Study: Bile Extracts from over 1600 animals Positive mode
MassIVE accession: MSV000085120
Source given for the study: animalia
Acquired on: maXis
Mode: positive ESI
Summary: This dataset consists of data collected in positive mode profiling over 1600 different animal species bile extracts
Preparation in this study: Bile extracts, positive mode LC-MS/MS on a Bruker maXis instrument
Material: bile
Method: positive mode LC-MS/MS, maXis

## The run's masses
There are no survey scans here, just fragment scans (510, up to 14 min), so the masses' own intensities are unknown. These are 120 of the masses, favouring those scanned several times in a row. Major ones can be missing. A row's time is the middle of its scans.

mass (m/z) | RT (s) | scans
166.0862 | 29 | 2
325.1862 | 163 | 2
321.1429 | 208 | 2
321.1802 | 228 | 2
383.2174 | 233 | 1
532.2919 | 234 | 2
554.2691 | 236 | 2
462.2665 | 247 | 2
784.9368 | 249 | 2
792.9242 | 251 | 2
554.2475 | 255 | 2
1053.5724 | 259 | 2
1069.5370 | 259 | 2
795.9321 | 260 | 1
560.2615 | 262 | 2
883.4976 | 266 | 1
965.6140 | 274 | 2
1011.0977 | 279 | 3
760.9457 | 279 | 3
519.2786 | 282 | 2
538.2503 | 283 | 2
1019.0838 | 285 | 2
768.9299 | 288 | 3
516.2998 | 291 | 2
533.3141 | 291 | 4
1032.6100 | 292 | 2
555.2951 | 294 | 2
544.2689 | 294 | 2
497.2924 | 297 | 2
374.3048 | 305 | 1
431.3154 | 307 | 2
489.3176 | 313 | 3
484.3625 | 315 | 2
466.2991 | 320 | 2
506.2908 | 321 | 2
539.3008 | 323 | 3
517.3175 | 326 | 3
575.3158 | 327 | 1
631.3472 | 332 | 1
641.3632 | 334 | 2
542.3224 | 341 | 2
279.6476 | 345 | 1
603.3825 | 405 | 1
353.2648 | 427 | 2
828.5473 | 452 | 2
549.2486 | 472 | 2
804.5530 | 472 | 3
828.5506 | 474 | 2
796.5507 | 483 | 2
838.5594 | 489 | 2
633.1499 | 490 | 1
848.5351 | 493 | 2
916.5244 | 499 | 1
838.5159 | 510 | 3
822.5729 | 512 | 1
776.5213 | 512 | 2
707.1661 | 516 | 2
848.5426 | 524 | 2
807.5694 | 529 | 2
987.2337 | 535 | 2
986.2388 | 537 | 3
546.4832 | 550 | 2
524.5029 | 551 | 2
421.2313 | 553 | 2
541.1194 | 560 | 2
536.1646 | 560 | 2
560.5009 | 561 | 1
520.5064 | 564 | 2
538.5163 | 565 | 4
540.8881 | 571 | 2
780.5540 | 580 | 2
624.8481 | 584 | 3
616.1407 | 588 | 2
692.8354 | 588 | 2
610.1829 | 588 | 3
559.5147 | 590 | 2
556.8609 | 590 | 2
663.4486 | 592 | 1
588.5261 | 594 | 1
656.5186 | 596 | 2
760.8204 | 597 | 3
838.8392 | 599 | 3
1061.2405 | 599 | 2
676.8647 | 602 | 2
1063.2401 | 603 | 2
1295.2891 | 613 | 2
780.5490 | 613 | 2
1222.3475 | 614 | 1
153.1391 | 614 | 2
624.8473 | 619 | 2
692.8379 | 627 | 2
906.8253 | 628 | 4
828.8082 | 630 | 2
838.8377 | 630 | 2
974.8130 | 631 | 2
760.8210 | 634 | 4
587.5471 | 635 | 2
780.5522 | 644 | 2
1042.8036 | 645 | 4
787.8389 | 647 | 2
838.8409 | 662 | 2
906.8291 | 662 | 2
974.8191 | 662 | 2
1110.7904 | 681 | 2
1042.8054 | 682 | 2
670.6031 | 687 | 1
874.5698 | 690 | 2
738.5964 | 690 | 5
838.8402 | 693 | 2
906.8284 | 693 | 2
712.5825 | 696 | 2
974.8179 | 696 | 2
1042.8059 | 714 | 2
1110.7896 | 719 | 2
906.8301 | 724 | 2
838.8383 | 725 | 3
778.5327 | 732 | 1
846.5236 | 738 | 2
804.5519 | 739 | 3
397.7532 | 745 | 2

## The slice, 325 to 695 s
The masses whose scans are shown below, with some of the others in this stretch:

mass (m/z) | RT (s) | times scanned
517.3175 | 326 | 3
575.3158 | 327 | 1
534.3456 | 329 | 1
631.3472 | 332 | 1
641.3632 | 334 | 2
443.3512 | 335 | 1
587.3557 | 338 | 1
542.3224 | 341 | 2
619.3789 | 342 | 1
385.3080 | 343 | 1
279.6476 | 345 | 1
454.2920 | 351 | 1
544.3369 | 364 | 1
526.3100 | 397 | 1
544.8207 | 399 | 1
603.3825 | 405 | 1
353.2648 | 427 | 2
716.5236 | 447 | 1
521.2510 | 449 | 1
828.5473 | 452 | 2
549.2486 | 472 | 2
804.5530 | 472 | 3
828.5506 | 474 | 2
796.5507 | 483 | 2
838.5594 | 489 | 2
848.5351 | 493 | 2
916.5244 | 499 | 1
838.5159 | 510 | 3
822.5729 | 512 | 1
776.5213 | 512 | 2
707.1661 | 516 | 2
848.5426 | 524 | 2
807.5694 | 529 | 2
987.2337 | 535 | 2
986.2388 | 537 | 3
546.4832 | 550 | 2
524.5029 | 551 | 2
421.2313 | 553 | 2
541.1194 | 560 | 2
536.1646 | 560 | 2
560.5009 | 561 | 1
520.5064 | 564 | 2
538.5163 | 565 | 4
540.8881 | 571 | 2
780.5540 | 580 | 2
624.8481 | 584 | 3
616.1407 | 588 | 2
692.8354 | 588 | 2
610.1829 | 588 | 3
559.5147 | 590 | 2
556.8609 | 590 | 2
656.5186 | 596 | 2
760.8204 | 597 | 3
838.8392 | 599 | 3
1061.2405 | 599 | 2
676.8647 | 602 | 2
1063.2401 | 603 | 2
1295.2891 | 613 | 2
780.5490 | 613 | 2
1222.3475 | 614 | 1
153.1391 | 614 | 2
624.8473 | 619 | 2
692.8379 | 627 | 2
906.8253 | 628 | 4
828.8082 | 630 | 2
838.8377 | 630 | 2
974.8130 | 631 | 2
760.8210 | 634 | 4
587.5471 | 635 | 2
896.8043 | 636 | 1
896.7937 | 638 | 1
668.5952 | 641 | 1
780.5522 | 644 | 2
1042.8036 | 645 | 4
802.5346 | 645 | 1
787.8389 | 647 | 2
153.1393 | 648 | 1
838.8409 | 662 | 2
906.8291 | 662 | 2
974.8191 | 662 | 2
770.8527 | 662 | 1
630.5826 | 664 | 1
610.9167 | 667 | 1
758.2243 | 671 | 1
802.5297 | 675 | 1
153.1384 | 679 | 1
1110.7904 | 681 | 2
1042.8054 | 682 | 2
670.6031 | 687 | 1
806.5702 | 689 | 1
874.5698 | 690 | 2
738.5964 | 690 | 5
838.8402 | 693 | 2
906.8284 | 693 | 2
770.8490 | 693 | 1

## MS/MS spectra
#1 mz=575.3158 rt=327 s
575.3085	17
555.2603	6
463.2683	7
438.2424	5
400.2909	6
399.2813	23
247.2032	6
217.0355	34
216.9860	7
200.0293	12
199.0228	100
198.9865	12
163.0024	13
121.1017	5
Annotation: [M+Na]+ of C30H48O9; probably lithocholoyl-3-O-(beta-glucuronate), CC(CCC(=O)O)C1CCC2C3CCC4CC(OC5OC(C(=O)O)C(O)C(O)C5O)CCC4(C)C3CCC12C or a near isomer. Estimated probability 0.78. Likely class: Steroids and steroid derivatives.
Structure candidates for C30H48O9 [M+Na]+, most likely first: lithocholoyl-3-O-(beta-glucuronate), CC(CCC(=O)O)C1CCC2C3CCC4CC(OC5OC(C(=O)O)C(O)C(O)C5O)CCC4(C)C3CCC12C 0.21; something else 0.79
Peak assignments: 121.1017 = C9H13+; 199.0228 = C8H7O6+; 247.2032 = C15H28NaO+; 463.2683 = C26H39O7+

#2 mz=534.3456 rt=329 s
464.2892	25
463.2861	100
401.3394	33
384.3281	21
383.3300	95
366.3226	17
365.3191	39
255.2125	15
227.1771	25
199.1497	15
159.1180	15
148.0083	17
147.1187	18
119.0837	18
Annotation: The ion is C27H52NO7S+. This scan alone may not settle the call.

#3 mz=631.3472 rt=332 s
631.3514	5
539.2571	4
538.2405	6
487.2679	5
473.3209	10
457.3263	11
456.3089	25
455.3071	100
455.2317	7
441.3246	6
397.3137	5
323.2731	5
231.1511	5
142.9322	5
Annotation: Ion formula probably C33H52NaO10+. This scan alone may not settle the call. Some main peaks are unassigned, so the spectrum may be mixed.

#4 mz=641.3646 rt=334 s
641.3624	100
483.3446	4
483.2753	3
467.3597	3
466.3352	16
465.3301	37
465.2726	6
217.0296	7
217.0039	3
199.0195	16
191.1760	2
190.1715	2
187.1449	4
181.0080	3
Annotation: The ion is C35H54NaO9+. This scan alone may not settle the call.

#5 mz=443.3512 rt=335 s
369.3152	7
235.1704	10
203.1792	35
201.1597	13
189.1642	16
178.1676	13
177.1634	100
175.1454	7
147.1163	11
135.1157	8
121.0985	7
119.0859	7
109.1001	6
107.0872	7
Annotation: Ion C29H47O3+, likely [M+H]+ of C29H46O3; structure open. Estimated probability 0.82.
Peak assignments: 109.1001 = C8H13+; 119.0859 = C9H11+; 135.1157 = C10H15+; 147.1163 = C11H15+; 177.1634 = C13H21+; 189.1642 = C14H21+; 203.1792 = C15H23+; 369.3152 = C26H41O+

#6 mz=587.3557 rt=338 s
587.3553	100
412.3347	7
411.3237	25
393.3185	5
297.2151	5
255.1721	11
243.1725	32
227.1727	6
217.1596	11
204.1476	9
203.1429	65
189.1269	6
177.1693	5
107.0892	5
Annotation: Losses from the precursor: C6H8O6 to 411.3237.

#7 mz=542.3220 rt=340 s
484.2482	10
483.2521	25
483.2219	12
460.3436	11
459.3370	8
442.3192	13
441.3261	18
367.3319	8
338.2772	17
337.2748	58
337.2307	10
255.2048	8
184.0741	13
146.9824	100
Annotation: The ion is C28H49NO7P+.

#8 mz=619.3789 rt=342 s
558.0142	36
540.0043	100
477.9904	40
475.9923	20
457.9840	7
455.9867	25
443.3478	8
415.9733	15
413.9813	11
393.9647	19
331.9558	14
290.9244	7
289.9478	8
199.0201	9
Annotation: Ion formula probably C35H55O9+. This scan alone may not settle the call. Some main peaks are unassigned, so the spectrum may be mixed.

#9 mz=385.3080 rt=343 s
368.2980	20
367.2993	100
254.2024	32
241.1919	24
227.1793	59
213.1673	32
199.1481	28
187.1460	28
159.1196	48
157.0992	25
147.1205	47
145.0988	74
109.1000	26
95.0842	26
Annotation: The ion is C26H41O2+. This scan alone may not settle the call. Some main peaks are unassigned, so the spectrum may be mixed.

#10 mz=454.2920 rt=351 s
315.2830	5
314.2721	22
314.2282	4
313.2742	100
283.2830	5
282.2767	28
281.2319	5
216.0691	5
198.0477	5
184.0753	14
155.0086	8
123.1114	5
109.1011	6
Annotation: The ion is C21H45NO7P+. This scan alone may not settle the call. Estimated probability 0.97.
Peak assignments: 109.1011 = C8H13+; 184.0753 = C12H10NO+; 313.2742 = C19H37O3+

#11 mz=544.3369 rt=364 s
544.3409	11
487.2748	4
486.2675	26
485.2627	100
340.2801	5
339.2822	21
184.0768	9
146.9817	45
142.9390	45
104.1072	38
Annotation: Ion C26H52NNaO7P+, likely [M+Na]+ of C26H52NO7P; structure open. Estimated probability 0.94. Likely class: Glycerophospholipids.
Peak assignments: 104.1072 = C5H14NO+; 146.9817 = C2H5NaO4P+; 340.2801 = C18H39NNaO3+; 485.2627 = C23H43NaO7P+; 544.3409 = C26H52NNaO7P+ precursor

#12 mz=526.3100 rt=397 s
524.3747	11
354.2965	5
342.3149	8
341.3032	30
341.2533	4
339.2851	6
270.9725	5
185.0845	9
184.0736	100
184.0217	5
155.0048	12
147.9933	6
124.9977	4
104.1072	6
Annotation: Tentatively the lipid LPS 18:0 (C24H48NO9P, [M+H]+). This scan alone may not settle the call. Estimated probability 0.69.
Peak assignments: 104.1072 = C5H14NO+; 184.0736 = C5H15NO4P+; 341.3032 = C21H41O3+

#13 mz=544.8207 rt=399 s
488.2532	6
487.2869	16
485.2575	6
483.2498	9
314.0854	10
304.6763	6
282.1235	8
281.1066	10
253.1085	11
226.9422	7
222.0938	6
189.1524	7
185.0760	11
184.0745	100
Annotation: Unknown.

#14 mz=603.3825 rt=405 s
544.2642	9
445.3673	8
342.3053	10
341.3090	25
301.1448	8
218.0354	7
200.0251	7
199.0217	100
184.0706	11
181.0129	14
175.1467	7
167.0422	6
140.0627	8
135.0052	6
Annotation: Ion formula probably C33H56NaO8+. This scan alone may not settle the call. Estimated probability 0.75.
Peak assignments: 135.0052 = C5H4NaO3+; 175.1467 = C13H19+; 181.0129 = C8H5O5+; 199.0217 = C6H8NaO6+; 445.3673 = C29H49O3+

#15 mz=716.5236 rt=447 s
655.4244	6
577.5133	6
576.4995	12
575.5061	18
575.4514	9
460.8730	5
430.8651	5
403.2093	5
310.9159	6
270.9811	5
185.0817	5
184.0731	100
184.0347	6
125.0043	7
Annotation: The ion is C39H75NO8P+. This scan alone may not settle the call. Estimated probability 0.92.
Peak assignments: 184.0731 = C5H15NO4P+; 576.4995 = C36H66NO4+

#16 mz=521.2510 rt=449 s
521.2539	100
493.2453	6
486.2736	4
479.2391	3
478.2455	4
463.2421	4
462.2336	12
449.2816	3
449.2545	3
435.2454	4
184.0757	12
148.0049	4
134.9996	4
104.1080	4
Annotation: Losses from the precursor: C2H2O to 479.2391, HNCO to 478.2455.

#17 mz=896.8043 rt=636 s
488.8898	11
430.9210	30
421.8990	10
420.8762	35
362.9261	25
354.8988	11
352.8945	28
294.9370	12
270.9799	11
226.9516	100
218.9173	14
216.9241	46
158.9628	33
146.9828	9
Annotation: Likely salt cluster ion: C12H12O24ClNa14+. Estimated probability 0.66.

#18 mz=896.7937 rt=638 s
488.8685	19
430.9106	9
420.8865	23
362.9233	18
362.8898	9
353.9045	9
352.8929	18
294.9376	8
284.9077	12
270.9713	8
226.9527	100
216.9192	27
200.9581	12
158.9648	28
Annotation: Likely salt cluster ion: C11H13N2O26Na10K2+. Estimated probability 0.59.

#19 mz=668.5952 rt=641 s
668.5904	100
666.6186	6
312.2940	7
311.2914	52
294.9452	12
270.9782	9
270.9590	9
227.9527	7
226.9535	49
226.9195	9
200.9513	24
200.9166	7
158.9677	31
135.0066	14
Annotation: Likely inorganic or metal-containing ion. Estimated probability 0.80.

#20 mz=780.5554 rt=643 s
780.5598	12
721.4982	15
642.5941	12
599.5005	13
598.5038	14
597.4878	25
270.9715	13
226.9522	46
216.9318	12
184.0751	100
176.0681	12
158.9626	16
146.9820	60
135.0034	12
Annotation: Ion formula probably C44H79NO8P+. This scan alone may not settle the call.

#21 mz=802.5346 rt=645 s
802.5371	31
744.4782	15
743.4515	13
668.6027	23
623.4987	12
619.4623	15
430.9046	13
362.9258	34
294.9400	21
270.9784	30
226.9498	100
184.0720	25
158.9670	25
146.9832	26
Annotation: Ion formula probably C46H77NO8P+. This scan alone may not settle the call. Some main peaks are unassigned, so the spectrum may be mixed.

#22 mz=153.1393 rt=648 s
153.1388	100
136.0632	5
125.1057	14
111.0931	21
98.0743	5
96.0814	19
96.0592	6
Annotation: Losses from the precursor: C3H6 to 111.0931. Fragments with one fitting formula: 96.0814 C6H10N+.

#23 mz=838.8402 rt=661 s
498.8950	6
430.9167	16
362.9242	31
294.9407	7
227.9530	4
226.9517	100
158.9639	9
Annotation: Likely salt cluster ion. Estimated probability 0.89.

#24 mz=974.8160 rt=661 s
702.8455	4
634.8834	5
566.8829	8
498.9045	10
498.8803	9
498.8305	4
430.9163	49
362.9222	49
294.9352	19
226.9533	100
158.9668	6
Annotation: Likely salt cluster ion. Estimated probability 0.65.

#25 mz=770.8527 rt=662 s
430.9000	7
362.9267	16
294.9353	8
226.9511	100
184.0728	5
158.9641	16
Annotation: Likely salt cluster ion. Estimated probability 0.90.

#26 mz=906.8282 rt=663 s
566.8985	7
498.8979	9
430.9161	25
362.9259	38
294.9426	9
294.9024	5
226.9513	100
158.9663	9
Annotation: Likely salt cluster ion. This scan alone may not settle the call. Estimated probability 0.76.

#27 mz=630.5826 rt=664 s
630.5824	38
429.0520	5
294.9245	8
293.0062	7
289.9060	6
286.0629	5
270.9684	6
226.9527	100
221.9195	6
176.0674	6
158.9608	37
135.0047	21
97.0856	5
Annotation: Ion formula probably C41H76NO3+. This scan alone may not settle the call. Some main peaks are unassigned, so the spectrum may be mixed.

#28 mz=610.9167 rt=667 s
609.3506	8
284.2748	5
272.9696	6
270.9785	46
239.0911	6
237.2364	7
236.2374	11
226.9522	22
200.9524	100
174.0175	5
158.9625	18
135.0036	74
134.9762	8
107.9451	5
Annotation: Likely inorganic or metal-containing ion. Estimated probability 0.80.

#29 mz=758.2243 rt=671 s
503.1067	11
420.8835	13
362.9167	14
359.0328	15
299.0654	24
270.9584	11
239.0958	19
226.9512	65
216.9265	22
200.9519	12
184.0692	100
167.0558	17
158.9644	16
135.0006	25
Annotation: Likely siloxane background ion. This scan alone may not settle the call. Estimated probability 0.93.

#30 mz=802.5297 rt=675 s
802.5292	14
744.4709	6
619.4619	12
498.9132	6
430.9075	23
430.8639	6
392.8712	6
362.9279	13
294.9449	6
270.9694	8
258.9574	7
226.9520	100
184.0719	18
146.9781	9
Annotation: Ion formula probably C44H78NNaO8P+. This scan alone may not settle the call. Some main peaks are unassigned, so the spectrum may be mixed.

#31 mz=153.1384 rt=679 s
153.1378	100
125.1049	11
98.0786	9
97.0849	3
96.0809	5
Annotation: The ion is C9H17N2+.

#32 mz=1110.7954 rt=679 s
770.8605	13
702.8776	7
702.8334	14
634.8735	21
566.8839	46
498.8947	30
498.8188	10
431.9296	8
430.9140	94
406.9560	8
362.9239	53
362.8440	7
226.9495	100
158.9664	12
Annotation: Likely salt cluster ion. Estimated probability 0.90.

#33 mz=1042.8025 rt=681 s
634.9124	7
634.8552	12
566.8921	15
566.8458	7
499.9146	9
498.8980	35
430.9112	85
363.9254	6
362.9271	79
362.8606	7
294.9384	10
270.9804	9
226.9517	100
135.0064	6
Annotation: Likely salt cluster ion. Estimated probability 0.94.

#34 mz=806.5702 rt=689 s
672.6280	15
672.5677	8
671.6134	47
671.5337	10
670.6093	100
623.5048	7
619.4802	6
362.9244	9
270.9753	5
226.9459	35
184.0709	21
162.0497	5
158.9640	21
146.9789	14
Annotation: Ion formula probably C46H81NO8P+. This scan alone may not settle the call.

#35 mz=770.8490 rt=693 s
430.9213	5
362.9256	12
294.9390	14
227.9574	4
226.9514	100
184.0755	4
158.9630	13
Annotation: Likely salt cluster ion. Estimated probability 0.90.

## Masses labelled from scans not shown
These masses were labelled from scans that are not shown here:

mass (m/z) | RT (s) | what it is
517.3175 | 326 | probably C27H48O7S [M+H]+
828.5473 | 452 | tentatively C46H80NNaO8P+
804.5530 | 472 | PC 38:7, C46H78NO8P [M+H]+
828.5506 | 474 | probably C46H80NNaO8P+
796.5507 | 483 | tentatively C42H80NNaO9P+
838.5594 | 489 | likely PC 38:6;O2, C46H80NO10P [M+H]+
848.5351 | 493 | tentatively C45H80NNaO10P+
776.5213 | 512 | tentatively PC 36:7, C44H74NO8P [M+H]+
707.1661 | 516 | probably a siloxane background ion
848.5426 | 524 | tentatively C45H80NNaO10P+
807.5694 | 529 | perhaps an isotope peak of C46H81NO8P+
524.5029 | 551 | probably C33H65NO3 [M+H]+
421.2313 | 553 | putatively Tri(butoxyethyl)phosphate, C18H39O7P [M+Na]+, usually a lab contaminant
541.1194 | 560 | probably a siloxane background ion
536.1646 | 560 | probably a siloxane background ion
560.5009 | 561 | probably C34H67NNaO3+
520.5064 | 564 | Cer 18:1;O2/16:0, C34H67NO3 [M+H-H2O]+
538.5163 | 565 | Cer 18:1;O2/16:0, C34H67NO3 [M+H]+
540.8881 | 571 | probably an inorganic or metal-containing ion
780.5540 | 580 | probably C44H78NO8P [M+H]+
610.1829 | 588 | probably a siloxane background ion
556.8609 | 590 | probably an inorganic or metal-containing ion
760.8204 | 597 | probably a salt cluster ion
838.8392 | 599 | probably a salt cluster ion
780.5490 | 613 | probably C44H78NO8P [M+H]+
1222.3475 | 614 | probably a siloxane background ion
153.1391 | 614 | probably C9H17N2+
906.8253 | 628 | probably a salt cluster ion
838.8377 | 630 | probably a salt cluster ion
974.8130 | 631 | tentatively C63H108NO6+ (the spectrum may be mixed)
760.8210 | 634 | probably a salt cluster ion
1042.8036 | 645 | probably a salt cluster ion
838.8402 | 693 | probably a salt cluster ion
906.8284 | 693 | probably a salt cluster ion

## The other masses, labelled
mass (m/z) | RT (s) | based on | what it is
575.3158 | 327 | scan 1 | likely lithocholoyl-3-O-(beta-glucuronate) or an isomer, C30H48O9 [M+Na]+
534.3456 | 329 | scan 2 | probably C27H52NO7S+
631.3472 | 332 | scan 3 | tentatively C33H52NaO10+ (the spectrum may be mixed)
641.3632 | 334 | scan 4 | probably C35H54NaO9+
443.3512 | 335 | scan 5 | probably C29H46O3 [M+H]+
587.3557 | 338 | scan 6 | unknown
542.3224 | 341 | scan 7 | probably C28H49NO7P+
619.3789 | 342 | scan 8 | tentatively C35H55O9+ (the spectrum may be mixed)
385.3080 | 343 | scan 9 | probably C26H41O2+ (the spectrum may be mixed)
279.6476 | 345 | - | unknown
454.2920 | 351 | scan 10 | probably C21H45NO7P+
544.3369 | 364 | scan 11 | probably C26H52NO7P [M+Na]+
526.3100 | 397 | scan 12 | tentatively LPS 18:0, C24H48NO9P [M+H]+
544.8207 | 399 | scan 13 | unknown
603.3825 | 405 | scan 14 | tentatively C33H56NaO8+
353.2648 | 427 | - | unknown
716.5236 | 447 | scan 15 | probably C39H75NO8P+
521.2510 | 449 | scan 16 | unknown
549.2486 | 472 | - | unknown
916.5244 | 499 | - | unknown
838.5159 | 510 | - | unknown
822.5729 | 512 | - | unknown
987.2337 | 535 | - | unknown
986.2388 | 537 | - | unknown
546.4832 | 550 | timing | probably [M+Na]+ of the molecule that gives 524.5029 (C33H65NO3)
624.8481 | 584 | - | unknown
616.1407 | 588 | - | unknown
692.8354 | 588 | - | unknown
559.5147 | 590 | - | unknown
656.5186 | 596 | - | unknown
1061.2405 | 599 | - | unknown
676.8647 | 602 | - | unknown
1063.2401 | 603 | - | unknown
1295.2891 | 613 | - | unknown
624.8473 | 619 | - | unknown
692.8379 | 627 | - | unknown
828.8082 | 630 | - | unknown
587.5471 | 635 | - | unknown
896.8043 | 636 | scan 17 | probably a salt cluster ion
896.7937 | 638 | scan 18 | probably a salt cluster ion
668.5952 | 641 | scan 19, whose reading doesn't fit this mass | unknown
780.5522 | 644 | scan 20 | tentatively C44H79NO8P+
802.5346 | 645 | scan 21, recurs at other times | tentatively C46H77NO8P+ (the spectrum may be mixed) (perhaps background, or a peak's tail)
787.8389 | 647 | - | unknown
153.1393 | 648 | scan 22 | unknown
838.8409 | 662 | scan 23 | probably a salt cluster ion
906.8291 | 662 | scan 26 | probably a salt cluster ion
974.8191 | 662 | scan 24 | probably a salt cluster ion
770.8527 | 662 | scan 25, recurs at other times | probably a salt cluster ion (perhaps background, or a peak's tail)
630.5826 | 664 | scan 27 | tentatively C41H76NO3+ (the spectrum may be mixed)
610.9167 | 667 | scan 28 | probably an inorganic or metal-containing ion
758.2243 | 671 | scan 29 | probably a siloxane background ion
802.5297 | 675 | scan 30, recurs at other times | tentatively C44H78NNaO8P+ (the spectrum may be mixed) (perhaps background, or a peak's tail)
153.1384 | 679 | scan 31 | probably C9H17N2+
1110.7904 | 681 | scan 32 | probably a salt cluster ion
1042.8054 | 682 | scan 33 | probably a salt cluster ion
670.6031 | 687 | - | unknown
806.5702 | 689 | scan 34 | tentatively C46H81NO8P+
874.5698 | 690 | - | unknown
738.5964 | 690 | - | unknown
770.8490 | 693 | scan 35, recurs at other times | probably a salt cluster ion (perhaps background, or a peak's tail)

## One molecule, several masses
- At 551 s, 2 masses probably come from one molecule, C33H65NO3: 524.5029 [M+H]+ and 546.4832 [M+Na]+.